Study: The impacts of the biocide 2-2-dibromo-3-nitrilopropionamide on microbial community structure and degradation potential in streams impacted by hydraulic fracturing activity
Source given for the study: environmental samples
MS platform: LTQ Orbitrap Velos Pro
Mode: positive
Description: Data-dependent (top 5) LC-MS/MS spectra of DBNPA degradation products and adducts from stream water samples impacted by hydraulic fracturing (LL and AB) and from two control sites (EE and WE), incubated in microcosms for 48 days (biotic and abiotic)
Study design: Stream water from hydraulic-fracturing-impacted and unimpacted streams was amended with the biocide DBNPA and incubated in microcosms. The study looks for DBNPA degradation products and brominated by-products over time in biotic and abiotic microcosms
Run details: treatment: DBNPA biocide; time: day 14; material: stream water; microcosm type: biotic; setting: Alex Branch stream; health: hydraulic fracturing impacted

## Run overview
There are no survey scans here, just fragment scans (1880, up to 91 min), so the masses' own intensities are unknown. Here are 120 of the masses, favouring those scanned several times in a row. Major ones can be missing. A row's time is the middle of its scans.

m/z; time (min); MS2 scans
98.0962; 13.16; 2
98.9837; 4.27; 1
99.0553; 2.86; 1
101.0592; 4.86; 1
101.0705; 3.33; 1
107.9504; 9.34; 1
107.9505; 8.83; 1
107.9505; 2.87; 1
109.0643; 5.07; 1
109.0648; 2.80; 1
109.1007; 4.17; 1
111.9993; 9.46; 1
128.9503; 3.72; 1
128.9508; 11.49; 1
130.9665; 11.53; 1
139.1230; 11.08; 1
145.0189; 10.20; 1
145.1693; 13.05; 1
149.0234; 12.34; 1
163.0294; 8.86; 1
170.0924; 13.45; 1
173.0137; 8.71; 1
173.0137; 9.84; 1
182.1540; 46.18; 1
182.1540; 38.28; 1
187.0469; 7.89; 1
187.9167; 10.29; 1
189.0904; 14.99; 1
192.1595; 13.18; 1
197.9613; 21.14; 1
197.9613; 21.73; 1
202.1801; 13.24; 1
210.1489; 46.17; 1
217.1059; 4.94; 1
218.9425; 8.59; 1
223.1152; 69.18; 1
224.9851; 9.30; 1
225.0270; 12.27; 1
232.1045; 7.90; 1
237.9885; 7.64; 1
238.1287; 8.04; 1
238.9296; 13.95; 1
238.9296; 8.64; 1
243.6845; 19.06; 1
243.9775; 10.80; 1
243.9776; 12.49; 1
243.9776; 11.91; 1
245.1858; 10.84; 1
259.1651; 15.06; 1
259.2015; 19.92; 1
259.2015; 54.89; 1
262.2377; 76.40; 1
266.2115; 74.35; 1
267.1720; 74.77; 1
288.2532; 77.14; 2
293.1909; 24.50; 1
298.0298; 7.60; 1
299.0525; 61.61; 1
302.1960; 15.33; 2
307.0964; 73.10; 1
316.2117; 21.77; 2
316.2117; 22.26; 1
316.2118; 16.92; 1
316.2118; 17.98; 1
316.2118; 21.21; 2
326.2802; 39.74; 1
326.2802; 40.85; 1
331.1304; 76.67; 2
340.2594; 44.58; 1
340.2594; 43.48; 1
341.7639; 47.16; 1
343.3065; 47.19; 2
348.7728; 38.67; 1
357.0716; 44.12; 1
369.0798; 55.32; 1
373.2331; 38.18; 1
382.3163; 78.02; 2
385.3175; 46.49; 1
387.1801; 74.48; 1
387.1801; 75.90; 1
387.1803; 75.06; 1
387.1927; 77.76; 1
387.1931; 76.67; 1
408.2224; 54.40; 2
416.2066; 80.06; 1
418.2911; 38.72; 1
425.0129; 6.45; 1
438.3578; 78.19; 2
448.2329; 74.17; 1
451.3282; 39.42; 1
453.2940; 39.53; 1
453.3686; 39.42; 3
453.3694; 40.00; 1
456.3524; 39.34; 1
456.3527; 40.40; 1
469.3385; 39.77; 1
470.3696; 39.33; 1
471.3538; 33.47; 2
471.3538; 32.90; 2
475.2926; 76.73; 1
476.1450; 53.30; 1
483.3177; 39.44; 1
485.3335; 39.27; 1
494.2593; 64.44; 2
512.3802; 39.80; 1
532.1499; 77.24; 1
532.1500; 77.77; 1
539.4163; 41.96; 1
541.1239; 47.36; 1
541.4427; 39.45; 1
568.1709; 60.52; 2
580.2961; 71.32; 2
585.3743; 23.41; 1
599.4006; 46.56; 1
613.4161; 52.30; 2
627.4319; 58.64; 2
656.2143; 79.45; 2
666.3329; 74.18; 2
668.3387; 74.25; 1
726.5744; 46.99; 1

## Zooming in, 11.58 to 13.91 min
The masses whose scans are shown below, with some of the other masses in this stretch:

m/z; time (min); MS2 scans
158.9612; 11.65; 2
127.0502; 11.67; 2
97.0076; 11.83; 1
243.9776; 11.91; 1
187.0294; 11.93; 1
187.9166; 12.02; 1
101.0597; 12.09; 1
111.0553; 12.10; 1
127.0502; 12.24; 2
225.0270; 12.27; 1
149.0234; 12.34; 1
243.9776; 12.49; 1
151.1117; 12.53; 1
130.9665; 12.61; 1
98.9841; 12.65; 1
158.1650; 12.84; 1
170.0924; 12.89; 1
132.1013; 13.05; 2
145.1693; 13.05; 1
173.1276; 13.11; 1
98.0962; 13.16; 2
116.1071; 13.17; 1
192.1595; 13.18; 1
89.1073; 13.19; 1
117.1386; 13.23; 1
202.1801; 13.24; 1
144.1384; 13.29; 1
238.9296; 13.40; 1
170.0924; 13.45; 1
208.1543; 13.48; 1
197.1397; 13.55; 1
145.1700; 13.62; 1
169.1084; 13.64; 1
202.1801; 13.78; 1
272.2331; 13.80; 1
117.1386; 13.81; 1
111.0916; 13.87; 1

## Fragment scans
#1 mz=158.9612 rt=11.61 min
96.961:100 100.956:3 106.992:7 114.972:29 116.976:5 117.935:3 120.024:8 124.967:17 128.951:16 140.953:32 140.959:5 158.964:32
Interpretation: Likely inorganic or metal-containing ion.

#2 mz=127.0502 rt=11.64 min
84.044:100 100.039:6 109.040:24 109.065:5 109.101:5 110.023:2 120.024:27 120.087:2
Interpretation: Ion C5H7N2O2+, likely [M+H]+ of C5H6N2O2; structure open.
Assigned peaks: 84.044 C4H6NO+ loss of HNCO | 100.039 C4H6NO2+ loss of HCN | 109.040 C5H5N2O+ loss of H2O
Candidates for C5H6N2O2 [M+H]+, with the chance of each: 10% Thymine, Cc1cnc(O)nc1O | 6% 6-methyl-1H-pyrimidine-2,4-dione, Cc1cc(=O)[nH]c(=O)[nH]1 | 4% 8-oxa-2,4-diazabicyclo[5.1.0]oct-5-en-3-one, O=C1NC=CC2OC2N1 | 80% not listed

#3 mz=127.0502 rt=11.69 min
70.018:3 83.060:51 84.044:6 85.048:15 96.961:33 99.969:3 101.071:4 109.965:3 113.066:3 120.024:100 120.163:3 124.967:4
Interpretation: Ion C5H7N2O2+, likely [M+H]+ of C5H6N2O2; structure open. Some main peaks are unassigned, so the spectrum may be mixed.

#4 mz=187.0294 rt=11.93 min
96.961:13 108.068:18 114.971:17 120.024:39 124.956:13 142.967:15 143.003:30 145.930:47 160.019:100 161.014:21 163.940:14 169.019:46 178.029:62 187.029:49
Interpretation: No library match. Formula: undetermined. Neutral losses: H2O to 169.019, HCN to 160.019.

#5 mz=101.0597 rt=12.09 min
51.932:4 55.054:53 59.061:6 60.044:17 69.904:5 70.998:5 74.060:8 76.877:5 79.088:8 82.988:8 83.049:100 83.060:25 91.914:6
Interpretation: Ion formula probably C5H9O2+. The call may need more than this one scan.
Assigned peaks: 55.054 C4H7+ loss of CH2O2 | 83.049 C5H7O+ loss of H2O

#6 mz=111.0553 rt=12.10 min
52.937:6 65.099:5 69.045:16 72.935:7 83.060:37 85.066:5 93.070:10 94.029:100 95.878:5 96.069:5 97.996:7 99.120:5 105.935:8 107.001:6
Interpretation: Ion formula probably C5H7N2O+. The call may need more than this one scan.
Assigned peaks: 69.045 C3H5N2+ loss of C2H2O | 83.060 C4H7N2+ loss of CO | 94.029 C5H4NO+ loss of NH3
Candidates for C5H6N2O [M+H]+, with the chance of each: 12% 2-amino-3-hydroxypyridine, Nc1ncccc1O | 88% not listed

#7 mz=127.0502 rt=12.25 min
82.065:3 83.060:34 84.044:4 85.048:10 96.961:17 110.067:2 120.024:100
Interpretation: Ion formula C5H7N2O2+; adduct and structure open. Some main peaks are unassigned, so the spectrum may be mixed.

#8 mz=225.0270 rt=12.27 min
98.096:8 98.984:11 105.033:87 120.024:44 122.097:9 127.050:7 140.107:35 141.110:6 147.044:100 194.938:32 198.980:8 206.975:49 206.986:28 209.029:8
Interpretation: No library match. Formula: undetermined. By mass alone: 127.050 C5H7N2O2+.

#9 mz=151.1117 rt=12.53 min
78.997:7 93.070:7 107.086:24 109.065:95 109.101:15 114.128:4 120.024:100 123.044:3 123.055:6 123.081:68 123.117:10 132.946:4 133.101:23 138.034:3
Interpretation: Ion formula C10H15O+; adduct and structure open.
Assigned peaks: 93.070 C7H9+ loss of C3H6O | 107.086 C8H11+ loss of C2H4O | 109.065 C7H9O+ loss of C3H6 | 109.101 C8H13+ loss of C2H2O | 123.081 C8H11O+ loss of C2H4 | 123.117 C9H15+ loss of CO | 133.101 C10H13+ loss of H2O

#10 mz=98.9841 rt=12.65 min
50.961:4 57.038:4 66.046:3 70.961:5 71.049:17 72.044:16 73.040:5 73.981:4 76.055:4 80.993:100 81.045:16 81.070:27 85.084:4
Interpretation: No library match. Formula: undetermined.

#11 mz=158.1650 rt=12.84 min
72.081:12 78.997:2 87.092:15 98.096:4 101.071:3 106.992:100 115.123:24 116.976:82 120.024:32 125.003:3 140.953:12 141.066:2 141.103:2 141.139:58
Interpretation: Ion formula probably C8H20N3+. Some main peaks are unassigned, so the spectrum may be mixed.

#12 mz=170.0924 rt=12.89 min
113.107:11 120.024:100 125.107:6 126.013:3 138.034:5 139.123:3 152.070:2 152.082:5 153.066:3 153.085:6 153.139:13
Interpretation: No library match. Formula: undetermined.

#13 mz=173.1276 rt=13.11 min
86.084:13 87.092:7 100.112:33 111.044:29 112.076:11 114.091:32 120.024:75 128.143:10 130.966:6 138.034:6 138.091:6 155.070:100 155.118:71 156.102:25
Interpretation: Ion C8H17N2O2+, likely [M+H]+ of C8H16N2O2; structure open. Some main peaks are unassigned, so the spectrum may be mixed.

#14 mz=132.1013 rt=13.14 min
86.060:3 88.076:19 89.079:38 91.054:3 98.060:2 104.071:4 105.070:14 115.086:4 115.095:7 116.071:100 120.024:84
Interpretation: Ion C6H14NO2+, likely [M+H]+ of C6H13NO2; structure open. Some main peaks are unassigned, so the spectrum may be mixed.

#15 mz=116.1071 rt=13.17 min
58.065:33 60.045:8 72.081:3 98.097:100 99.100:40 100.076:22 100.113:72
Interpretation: Ion formula C6H14NO+; adduct and structure open.
Assigned peaks: 58.065 C3H8N+ loss of C3H6O | 60.045 C2H6NO+ loss of C4H8 | 98.097 C6H12N+ loss of H2O | 100.076 C5H10NO+ loss of CH4

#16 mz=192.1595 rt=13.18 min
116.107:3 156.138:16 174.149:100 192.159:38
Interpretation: [M+H]+ of C9H21NO3; a weak lead is Triisopropanolamine, CC(O)CN(CC(C)O)CC(C)O or something close to it. Class: Organonitrogen compounds.
Assigned peaks: 156.138 C9H18NO+ loss of 2 H2O | 174.149 C9H20NO2+ loss of H2O | 192.159 precursor
Candidates for C9H21NO3 [M+H]+, with the chance of each: 26% Triisopropanolamine, CC(O)CN(CC(C)O)CC(C)O | 74% not listed

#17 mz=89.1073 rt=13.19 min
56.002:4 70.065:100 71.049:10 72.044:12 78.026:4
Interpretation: Ion C4H13N2+, likely [M+H]+ of C4H12N2; structure open. Some main peaks are unassigned, so the spectrum may be mixed.

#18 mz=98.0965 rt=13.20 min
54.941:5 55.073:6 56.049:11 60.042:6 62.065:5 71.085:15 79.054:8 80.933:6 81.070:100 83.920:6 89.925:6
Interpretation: Ion formula C6H12N+; adduct and structure open. This ion alone may not settle the call.
Assigned peaks: 56.049 C3H6N+ loss of C3H6 | 71.085 C5H11+ loss of HCN | 81.070 C6H9+ loss of NH3

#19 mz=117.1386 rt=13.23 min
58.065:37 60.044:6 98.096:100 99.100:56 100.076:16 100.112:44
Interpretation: Ion formula C6H17N2+; adduct and structure open. A better scan would help confirm this. Some main peaks are unassigned, so the spectrum may be mixed.

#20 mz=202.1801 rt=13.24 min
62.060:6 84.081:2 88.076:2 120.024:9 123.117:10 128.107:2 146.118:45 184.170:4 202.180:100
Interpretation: [M+H]+ of C11H23NO2; a weak lead is 4-Hydroxy-1-(2-hydroxyethyl)-2,2,6,6-tetramethylpiperidine, CC1(C)CC(O)CC(C)(C)N1CCO or something close to it.
Assigned peaks: 62.060 C2H8NO+ loss of C9H16O | 84.081 C5H10N+ loss of C6H14O2 | 123.117 C9H15+ | 146.118 C7H16NO2+ loss of C4H8 | 184.170 C11H22NO+ loss of H2O | 202.180 precursor
Candidates for C11H23NO2 [M+H]+, with the chance of each: 36% 4-Hydroxy-1-(2-hydroxyethyl)-2,2,6,6-tetramethylpiperidine, CC1(C)CC(O)CC(C)(C)N1CCO | 6% 1-(1-hydroxyethyl)-2,2,6,6-tetramethylpiperidin-4-ol, CC(O)N1C(C)(C)CC(O)CC1(C)C | 5% 1-(2-hydroxyethyl)-2,2,5,5-tetramethylpiperidin-4-ol, CC1(C)CN(CCO)C(C)(C)CC1O | 53% not listed

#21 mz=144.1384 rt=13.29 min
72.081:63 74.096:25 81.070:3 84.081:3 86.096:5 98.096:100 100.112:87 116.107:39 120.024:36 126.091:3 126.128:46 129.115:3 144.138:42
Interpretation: Ion C8H18NO+, likely [M+H]+ of C8H17NO; structure open.
Assigned peaks: 72.081 C4H10N+ loss of C4H8O | 74.096 C4H12N+ loss of C4H6O | 86.096 C5H12N+ loss of C3H6O | 98.096 C6H12N+ loss of C2H6O | 100.112 C6H14N+ loss of C2H4O | 116.107 C6H14NO+ loss of C2H4 | 126.128 C8H16N+ loss of H2O | 144.138 precursor
Candidates for C8H17NO [M+H]+, with the chance of each: 13% 3-(diethylamino)butan-2-one, CCN(CC)C(C)C(C)=O | 87% not listed

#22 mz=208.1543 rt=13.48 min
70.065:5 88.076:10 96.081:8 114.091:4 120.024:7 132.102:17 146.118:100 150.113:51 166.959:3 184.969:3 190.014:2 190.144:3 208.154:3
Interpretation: Ion C9H22NO4+, likely [M+H]+ of C9H21NO4; structure open.
Assigned peaks: 70.065 C4H8N+ | 88.076 C4H10NO+ loss of C5H12O3 | 96.081 C6H10N+ | 132.102 C6H14NO2+ loss of C3H8O2 | 146.118 C7H16NO2+ loss of C2H6O2 | 150.113 C6H16NO3+ loss of C3H6O | 208.154 precursor

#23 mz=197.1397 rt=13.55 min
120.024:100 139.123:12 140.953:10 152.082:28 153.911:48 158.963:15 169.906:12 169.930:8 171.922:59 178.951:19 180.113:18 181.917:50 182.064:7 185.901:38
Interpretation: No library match. Formula: undetermined. Neutral losses: NH3 to 180.113, C2H7N to 152.082. By mass alone: 139.123 C8H15N2+.

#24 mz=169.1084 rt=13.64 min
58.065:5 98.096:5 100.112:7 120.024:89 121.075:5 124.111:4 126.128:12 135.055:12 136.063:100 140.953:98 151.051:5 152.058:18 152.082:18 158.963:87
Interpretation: Ion formula probably C7H13N4O+. Some main peaks are unassigned, so the spectrum may be mixed.

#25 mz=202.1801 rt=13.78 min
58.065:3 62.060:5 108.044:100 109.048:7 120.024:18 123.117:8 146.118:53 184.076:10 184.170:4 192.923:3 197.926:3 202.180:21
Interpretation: Ion formula probably C11H24NO2+.

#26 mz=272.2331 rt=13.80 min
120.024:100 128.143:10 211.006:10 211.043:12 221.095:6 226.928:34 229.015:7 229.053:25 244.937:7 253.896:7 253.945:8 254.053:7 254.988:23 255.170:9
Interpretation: Likely inorganic or metal-containing ion. A better scan would help confirm this.

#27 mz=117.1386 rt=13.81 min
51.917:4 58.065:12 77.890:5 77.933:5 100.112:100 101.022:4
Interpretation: Ion C6H17N2+, likely [M+H]+ of C6H16N2; structure open. Class: Organonitrogen compounds.
Assigned peaks: 58.065 C3H8N+ loss of C3H9N | 100.112 C6H14N+ loss of NH3
Candidates for C6H16N2 [M+H]+, with the chance of each: 22% 1,6-Hexanediamine, NCCCCCCN | 3% 2-ethylbutane-1,3-diamine, CCC(CN)C(C)N | 75% not listed

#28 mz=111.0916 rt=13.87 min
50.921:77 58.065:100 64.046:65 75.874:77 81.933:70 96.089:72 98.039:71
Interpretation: Ion formula probably C6H11N2+. Some main peaks are unassigned, so the spectrum may be mixed.

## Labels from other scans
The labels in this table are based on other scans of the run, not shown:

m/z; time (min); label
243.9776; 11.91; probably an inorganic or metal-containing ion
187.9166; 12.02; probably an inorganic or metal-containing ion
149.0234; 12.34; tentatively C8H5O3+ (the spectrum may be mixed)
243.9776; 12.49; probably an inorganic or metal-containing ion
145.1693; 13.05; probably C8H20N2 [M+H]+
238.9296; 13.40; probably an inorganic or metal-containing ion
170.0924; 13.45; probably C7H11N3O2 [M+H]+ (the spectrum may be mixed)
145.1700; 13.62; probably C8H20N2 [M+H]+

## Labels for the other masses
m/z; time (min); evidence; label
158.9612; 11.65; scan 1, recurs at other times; probably an inorganic or metal-containing ion (perhaps background, or a peak's tail)
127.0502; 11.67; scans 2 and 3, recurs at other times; probably C5H6N2O2 [M+H]+ (perhaps background, or a peak's tail)
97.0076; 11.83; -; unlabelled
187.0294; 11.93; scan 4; unlabelled
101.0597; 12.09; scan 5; tentatively C5H9O2+
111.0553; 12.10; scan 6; tentatively C5H7N2O+
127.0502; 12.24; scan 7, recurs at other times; probably C5H7N2O2+ (the spectrum may be mixed) (perhaps background, or a peak's tail)
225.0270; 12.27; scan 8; unlabelled
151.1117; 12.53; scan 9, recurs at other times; C10H15O+ (perhaps background, or a peak's tail)
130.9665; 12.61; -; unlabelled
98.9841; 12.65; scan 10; unlabelled
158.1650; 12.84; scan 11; tentatively C8H20N3+ (the spectrum may be mixed)
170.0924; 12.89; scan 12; unlabelled
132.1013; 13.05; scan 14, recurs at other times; probably C6H13NO2 [M+H]+ (the spectrum may be mixed) (perhaps background, or a peak's tail)
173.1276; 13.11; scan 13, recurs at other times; probably C8H16N2O2 [M+H]+ (the spectrum may be mixed) (perhaps background, or a peak's tail)
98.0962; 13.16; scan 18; probably C6H12N+
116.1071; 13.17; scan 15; C6H14NO+
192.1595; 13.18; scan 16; tentatively Triisopropanolamine or an isomer, C9H21NO3 [M+H]+, usually a lab contaminant
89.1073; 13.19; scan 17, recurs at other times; probably C4H12N2 [M+H]+ (the spectrum may be mixed) (perhaps background, or a peak's tail)
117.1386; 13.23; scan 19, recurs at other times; probably C6H17N2+ (the spectrum may be mixed) (perhaps background, or a peak's tail)
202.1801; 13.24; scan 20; tentatively 4-Hydroxy-1-(2-hydroxyethyl)-2,2,6,6-tetramethylpiperidine or an isomer, C11H23NO2 [M+H]+, usually a lab contaminant
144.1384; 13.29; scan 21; probably C8H17NO [M+H]+
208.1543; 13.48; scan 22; probably C9H21NO4 [M+H]+
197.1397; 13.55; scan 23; unlabelled
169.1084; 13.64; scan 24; tentatively C7H13N4O+ (the spectrum may be mixed)
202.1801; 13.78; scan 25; tentatively C11H24NO2+
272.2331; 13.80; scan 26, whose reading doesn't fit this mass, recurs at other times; unlabelled (perhaps background, or a peak's tail)
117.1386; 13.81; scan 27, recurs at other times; probably C6H16N2 [M+H]+ (perhaps background, or a peak's tail)
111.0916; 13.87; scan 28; tentatively C6H11N2+ (the spectrum may be mixed)